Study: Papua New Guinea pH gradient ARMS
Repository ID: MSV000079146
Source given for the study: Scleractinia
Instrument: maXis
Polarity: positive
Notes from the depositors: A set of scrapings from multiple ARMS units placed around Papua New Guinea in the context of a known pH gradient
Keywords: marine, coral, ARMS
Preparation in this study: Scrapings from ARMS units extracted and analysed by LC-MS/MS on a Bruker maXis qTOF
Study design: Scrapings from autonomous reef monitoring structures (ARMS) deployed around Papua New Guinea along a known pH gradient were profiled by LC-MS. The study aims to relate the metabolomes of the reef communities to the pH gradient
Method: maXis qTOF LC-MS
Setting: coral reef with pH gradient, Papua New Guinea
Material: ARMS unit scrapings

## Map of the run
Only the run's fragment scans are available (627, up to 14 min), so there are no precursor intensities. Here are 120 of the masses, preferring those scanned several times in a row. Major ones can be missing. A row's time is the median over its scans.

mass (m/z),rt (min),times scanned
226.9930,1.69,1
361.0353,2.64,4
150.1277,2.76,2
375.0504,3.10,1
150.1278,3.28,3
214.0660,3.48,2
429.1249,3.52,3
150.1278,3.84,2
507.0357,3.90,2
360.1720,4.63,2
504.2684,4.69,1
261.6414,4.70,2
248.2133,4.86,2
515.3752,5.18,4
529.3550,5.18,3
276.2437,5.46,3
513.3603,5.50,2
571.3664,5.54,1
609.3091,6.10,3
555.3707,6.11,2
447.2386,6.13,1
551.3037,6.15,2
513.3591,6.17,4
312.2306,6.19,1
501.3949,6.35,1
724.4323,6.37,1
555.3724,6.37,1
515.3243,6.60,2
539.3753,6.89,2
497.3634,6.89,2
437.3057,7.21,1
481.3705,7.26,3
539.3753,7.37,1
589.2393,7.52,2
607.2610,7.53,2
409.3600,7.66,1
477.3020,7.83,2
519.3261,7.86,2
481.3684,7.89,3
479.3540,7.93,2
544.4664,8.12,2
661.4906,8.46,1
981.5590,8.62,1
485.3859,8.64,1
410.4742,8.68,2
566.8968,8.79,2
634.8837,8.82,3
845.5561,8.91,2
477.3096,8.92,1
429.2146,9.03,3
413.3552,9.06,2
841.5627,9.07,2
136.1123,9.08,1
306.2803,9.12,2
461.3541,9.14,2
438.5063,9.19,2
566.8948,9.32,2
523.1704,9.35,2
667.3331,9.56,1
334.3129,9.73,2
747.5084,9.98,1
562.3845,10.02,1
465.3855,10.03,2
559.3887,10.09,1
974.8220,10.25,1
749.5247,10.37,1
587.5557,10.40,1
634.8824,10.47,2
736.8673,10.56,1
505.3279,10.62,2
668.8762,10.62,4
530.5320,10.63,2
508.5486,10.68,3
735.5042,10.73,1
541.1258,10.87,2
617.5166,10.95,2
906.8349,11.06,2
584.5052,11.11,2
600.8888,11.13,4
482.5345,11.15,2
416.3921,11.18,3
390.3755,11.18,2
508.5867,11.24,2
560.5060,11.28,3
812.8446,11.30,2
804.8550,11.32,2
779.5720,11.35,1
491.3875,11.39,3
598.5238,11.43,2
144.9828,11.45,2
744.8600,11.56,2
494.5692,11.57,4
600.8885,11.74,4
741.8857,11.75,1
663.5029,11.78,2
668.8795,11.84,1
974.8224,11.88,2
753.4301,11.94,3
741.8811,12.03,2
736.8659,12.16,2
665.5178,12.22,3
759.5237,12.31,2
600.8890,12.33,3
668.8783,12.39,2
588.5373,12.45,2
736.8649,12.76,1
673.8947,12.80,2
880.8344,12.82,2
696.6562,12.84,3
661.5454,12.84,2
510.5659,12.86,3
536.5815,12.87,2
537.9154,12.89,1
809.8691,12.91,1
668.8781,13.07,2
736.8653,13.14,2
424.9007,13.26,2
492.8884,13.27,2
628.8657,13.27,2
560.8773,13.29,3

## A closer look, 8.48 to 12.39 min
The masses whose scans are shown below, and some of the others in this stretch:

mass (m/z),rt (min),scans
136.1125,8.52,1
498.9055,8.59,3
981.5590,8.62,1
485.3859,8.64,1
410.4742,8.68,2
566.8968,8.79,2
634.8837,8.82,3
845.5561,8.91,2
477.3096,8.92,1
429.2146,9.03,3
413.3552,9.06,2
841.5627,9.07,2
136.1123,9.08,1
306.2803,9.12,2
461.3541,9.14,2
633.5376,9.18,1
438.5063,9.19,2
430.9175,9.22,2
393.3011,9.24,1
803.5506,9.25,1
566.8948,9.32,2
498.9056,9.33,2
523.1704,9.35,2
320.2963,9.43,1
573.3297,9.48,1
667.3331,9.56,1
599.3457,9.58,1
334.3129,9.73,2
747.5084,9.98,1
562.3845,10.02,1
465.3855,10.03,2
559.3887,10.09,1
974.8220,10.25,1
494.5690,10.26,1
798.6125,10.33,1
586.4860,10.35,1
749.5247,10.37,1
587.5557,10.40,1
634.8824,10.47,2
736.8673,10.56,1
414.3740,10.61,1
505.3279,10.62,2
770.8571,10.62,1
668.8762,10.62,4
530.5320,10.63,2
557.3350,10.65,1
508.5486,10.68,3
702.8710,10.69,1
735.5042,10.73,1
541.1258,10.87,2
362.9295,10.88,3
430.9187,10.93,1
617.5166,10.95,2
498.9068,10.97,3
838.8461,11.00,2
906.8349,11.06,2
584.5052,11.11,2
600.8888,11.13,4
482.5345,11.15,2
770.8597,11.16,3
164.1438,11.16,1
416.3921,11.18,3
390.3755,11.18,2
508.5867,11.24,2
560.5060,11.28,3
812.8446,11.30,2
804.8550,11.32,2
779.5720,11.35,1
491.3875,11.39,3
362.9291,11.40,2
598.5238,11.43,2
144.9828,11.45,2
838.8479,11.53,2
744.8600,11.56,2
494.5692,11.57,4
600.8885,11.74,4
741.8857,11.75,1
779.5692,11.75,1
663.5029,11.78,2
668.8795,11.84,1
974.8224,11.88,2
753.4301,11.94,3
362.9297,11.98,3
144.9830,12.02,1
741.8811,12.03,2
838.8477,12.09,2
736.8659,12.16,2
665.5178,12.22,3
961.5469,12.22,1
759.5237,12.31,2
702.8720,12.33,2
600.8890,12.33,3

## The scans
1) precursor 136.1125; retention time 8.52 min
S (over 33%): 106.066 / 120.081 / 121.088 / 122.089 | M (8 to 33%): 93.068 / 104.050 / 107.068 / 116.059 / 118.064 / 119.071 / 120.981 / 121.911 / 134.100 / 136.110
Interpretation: The ion is C9H14N+. Confidence 0.95. Class: Pyridines and derivatives. A better scan would help confirm this.
Assigned peaks:
  120.081 C8H10N+ (loss of CH4)
  106.066 C7H8N+ (loss of C2H6)

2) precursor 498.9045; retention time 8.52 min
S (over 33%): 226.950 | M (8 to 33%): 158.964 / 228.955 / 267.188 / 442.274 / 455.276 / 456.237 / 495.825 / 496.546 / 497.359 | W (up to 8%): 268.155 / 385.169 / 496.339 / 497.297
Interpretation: Reads as salt cluster ion. A better scan would help confirm this. Confidence 0.74.

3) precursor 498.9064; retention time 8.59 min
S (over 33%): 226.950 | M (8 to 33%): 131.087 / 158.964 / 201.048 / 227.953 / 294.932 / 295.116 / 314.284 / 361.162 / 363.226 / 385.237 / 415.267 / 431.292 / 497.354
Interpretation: Reads as inorganic or metal-containing ion. A better scan would help confirm this. Confidence 0.72.

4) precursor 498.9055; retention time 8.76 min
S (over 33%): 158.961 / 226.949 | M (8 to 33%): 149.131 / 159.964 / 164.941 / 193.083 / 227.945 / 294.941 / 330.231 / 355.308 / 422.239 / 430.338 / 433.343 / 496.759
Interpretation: Reads as salt cluster ion. A better scan would help confirm this. Confidence 0.72.

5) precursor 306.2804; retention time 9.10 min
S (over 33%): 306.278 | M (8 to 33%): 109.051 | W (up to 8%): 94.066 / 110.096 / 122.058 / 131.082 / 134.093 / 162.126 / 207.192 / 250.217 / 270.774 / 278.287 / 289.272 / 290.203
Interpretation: Ion formula probably C20H36NO+.

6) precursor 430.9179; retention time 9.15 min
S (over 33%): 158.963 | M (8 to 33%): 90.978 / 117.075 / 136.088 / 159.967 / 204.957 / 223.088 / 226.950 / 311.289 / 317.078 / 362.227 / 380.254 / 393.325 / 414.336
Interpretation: Reads as salt cluster ion. A better scan would help confirm this. Confidence 0.70.

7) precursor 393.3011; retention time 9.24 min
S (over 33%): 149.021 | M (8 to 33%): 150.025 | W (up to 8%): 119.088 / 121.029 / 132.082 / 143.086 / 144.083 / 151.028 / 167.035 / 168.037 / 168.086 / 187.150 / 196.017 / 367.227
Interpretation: C22H42NaO4+; most likely C22H42O4 as [M+Na]+. No structure assigned. Confidence 0.80.
Assigned peaks:
  143.086 C11H11+
Ranked candidates for C22H42O4 [M+Na]+:
  Dioctyl adipate, CCCCCCCCOC(=O)CCCCC(=O)OCCCCCCCC, p=0.22
  other, p=0.78

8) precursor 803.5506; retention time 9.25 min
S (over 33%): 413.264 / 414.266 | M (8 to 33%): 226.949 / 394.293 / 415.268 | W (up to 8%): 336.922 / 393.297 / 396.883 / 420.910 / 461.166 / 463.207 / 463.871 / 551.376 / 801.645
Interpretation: Ion formula probably C48H76NaO8+. Confidence 0.82.
Assigned peaks:
  463.207 C26H32NaO6+

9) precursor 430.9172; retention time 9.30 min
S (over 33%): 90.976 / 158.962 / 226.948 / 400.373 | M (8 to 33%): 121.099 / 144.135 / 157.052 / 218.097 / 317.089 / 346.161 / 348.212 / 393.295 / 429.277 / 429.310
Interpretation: Reads as salt cluster ion. A better scan would help confirm this. Confidence 0.75.

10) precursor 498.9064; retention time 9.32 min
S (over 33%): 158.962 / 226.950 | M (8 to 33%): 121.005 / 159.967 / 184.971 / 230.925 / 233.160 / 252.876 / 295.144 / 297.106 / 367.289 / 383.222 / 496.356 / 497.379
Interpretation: Reads as inorganic or metal-containing ion. A better scan would help confirm this. Confidence 0.78.

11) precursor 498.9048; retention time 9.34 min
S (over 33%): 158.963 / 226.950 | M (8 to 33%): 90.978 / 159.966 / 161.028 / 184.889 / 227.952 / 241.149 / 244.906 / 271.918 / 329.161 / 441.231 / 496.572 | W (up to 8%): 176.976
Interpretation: Reads as salt cluster ion. Confidence 0.80.

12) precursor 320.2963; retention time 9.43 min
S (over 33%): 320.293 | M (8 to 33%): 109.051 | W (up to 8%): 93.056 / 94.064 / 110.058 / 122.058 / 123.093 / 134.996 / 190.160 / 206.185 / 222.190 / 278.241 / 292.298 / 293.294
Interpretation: Ion formula probably C21H38NO+.

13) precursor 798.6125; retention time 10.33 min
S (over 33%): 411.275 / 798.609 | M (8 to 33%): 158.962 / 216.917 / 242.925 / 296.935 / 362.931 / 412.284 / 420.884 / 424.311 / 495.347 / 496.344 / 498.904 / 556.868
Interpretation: Ion formula probably C43H85NNaO10+. This ion alone may not settle the call. Much of the strong signal is not assigned to this ion.

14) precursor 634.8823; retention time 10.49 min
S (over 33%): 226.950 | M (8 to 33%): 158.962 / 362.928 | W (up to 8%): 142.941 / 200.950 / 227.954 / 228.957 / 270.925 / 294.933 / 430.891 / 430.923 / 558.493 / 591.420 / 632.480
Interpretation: Reads as inorganic or metal-containing ion. A better scan would help confirm this. Confidence 0.68.

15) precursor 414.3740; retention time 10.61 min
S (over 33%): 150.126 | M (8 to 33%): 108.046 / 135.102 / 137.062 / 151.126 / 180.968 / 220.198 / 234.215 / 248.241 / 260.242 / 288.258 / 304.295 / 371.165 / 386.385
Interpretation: Ion formula probably C28H48NO+. Much of the strong signal is not assigned to this ion.

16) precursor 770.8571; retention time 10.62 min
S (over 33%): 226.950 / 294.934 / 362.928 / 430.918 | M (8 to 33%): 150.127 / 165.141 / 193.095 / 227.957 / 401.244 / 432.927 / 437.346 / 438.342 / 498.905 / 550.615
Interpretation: Probably not a sample metabolite as such: salt cluster ion, C11H7O18F6Na10+. A better scan would help confirm this. Confidence 0.88.

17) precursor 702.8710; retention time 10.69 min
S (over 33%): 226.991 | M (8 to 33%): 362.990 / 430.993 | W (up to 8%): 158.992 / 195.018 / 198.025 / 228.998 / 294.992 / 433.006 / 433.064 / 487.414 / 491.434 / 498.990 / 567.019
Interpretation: Probably not a sample metabolite as such: salt cluster ion, C10H6O16F6Na9+. A better scan would help confirm this. Confidence 0.79.

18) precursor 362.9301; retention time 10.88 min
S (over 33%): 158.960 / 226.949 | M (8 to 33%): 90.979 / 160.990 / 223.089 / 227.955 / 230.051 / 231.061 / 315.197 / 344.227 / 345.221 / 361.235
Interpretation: Reads as salt cluster ion. Confidence 0.80.

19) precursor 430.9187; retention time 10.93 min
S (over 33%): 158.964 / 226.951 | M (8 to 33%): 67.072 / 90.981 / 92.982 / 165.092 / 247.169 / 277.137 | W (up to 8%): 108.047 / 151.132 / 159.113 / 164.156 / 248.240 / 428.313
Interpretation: Reads as inorganic or metal-containing ion. A better scan would help confirm this. Confidence 0.68.

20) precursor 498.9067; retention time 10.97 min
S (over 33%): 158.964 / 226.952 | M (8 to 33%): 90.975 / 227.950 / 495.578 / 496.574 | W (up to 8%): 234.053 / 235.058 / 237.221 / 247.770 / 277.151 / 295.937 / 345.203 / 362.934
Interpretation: Reads as inorganic or metal-containing ion. Confidence 0.80.

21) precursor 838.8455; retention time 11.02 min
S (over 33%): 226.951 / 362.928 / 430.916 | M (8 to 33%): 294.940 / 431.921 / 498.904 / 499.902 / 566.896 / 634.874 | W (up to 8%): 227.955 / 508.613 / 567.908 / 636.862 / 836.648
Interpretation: Probably not a sample metabolite as such: salt cluster ion, C12H8O20F6Na11+. A better scan would help confirm this. Confidence 0.88.

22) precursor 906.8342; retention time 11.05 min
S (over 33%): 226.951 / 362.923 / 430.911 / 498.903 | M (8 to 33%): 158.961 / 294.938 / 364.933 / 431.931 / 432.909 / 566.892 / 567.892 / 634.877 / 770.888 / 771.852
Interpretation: Probably not a sample metabolite as such: salt cluster ion, C13H13O26Na14+. Confidence 0.64.

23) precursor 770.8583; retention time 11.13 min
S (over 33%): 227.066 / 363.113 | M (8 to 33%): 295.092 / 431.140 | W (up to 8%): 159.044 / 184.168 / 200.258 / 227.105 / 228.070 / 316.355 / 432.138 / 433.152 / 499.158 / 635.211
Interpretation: Probably not a sample metabolite as such: salt cluster ion, C11H7O18F6Na10+. A better scan would help confirm this. Confidence 0.81.

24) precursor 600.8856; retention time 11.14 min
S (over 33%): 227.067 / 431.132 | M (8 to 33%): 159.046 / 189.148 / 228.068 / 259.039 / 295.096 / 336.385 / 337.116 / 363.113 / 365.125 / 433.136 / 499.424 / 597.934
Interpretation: Reads as inorganic or metal-containing ion. A better scan would help confirm this. Confidence 0.70.

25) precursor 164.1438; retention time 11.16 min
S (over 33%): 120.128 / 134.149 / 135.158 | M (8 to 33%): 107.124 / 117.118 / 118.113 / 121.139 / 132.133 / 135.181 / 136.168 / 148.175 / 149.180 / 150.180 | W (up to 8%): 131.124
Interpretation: The ion is C11H18N+. A better scan would help confirm this. Much of the strong signal is not assigned to this ion.

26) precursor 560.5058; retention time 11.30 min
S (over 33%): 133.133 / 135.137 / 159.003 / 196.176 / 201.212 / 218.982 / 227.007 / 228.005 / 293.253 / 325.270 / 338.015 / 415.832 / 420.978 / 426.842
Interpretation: Ion formula probably C34H67NNaO3+. This ion alone may not settle the call.

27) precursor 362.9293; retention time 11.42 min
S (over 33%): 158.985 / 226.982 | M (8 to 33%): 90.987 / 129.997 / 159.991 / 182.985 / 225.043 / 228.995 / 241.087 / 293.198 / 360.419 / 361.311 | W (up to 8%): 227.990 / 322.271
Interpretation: Reads as salt cluster ion. A better scan would help confirm this. Confidence 0.69.

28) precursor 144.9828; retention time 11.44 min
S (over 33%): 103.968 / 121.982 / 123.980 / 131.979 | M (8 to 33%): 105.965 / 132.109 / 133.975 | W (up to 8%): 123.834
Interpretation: Reads as inorganic or metal-containing ion. Confidence 0.80.

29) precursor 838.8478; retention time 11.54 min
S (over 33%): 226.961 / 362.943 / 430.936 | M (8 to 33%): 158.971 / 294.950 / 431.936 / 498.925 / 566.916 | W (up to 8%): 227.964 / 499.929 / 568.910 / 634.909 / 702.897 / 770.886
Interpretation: Probably not a sample metabolite as such: salt cluster ion, C12H8O20F6Na11+. A better scan would help confirm this. Confidence 0.88.

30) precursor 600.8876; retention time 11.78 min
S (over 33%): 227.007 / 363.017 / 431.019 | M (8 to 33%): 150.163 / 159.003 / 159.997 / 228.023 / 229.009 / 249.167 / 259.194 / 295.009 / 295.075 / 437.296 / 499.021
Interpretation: Reads as inorganic or metal-containing ion. A better scan would help confirm this. Confidence 0.55.

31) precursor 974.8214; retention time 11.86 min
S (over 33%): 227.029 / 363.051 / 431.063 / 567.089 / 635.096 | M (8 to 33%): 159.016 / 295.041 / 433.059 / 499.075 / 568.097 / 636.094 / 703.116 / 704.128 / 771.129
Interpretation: Probably not a sample metabolite as such: salt cluster ion, C14H14O28Na15+. A better scan would help confirm this. Confidence 0.67.

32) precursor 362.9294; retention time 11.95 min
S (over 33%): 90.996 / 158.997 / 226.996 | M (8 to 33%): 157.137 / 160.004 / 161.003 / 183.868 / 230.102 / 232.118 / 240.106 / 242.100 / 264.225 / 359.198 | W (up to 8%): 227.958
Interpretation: Reads as salt cluster ion. A better scan would help confirm this. Confidence 0.67.

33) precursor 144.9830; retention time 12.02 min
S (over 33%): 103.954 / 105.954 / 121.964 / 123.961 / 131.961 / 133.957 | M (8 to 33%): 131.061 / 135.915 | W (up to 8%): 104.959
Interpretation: Reads as inorganic or metal-containing ion. Confidence 0.80.

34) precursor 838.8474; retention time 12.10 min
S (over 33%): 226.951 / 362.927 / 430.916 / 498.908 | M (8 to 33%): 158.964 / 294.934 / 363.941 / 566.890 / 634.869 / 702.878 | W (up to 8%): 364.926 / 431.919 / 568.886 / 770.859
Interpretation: Probably not a sample metabolite as such: salt cluster ion, C12H8O20F6Na11+. A better scan would help confirm this. Confidence 0.77.

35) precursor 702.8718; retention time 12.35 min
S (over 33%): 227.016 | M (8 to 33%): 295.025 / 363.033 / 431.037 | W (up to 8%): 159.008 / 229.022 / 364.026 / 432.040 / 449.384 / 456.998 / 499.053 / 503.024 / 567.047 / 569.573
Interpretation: Probably not a sample metabolite as such: salt cluster ion, C10H6O16F6Na9+. A better scan would help confirm this. Confidence 0.82.

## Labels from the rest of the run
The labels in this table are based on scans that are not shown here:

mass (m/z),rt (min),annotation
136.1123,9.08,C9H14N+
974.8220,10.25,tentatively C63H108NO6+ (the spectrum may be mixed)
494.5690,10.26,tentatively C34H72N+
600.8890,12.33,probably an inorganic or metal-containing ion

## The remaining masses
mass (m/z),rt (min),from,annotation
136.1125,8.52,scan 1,probably C9H14N+
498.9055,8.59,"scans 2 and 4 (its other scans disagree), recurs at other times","probably a salt cluster ion (perhaps background, or a peak's tail)"
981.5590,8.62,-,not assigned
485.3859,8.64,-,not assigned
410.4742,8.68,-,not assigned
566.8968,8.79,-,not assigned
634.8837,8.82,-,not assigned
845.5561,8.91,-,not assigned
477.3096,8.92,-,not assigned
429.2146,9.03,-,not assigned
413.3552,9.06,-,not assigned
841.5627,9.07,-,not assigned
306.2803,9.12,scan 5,tentatively C20H36NO+
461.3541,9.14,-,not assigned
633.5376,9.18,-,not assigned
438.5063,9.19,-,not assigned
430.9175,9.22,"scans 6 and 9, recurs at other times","probably a salt cluster ion (perhaps background, or a peak's tail)"
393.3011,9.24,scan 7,probably C22H42O4 [M+Na]+
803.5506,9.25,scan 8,tentatively C48H76NaO8+
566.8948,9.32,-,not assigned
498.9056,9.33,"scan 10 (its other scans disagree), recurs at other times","probably an inorganic or metal-containing ion (perhaps background, or a peak's tail)"
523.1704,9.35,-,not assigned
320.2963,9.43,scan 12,tentatively C21H38NO+
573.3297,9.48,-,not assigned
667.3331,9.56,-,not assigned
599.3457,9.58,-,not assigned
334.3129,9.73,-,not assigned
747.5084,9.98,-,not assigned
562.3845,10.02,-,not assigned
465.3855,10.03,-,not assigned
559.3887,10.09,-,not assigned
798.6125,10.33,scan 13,tentatively C43H85NNaO10+ (the spectrum may be mixed)
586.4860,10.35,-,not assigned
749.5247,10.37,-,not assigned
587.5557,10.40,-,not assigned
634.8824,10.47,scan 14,probably an inorganic or metal-containing ion
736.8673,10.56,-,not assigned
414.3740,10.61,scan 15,tentatively C28H48NO+ (the spectrum may be mixed)
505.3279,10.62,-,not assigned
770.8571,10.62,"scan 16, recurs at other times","probably a salt cluster ion (perhaps background, or a peak's tail)"
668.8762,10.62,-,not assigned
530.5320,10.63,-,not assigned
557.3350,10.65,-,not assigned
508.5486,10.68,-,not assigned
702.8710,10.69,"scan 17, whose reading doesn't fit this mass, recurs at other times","not assigned (perhaps background, or a peak's tail)"
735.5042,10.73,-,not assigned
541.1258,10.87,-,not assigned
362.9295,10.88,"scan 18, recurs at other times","probably a salt cluster ion (perhaps background, or a peak's tail)"
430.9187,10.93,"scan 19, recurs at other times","probably an inorganic or metal-containing ion (perhaps background, or a peak's tail)"
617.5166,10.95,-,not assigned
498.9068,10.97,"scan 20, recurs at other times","probably an inorganic or metal-containing ion (perhaps background, or a peak's tail)"
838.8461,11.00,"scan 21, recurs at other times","probably a salt cluster ion (perhaps background, or a peak's tail)"
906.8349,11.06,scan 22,probably a salt cluster ion
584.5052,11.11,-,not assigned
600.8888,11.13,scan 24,probably an inorganic or metal-containing ion
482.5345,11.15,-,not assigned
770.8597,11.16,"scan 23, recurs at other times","probably a salt cluster ion (perhaps background, or a peak's tail)"
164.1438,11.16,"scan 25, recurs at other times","probably C11H18N+ (the spectrum may be mixed) (perhaps background, or a peak's tail)"
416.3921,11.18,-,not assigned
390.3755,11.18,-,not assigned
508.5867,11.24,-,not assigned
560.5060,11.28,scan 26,tentatively C34H67NNaO3+
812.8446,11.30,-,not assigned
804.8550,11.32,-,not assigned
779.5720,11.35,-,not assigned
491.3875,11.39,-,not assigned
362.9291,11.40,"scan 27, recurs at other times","probably a salt cluster ion (perhaps background, or a peak's tail)"
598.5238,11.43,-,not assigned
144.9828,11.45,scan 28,probably an inorganic or metal-containing ion
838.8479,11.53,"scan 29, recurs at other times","probably a salt cluster ion (perhaps background, or a peak's tail)"
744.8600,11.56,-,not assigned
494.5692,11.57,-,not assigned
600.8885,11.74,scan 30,probably an inorganic or metal-containing ion
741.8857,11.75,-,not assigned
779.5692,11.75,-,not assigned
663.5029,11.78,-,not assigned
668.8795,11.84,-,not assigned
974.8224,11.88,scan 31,probably a salt cluster ion
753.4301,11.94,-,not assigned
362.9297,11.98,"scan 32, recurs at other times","probably a salt cluster ion (perhaps background, or a peak's tail)"
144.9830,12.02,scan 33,probably an inorganic or metal-containing ion
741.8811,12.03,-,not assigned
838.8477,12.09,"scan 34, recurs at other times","probably a salt cluster ion (perhaps background, or a peak's tail)"
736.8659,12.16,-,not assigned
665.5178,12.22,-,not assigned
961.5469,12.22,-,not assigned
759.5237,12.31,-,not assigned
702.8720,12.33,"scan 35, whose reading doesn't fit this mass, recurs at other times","not assigned (perhaps background, or a peak's tail)"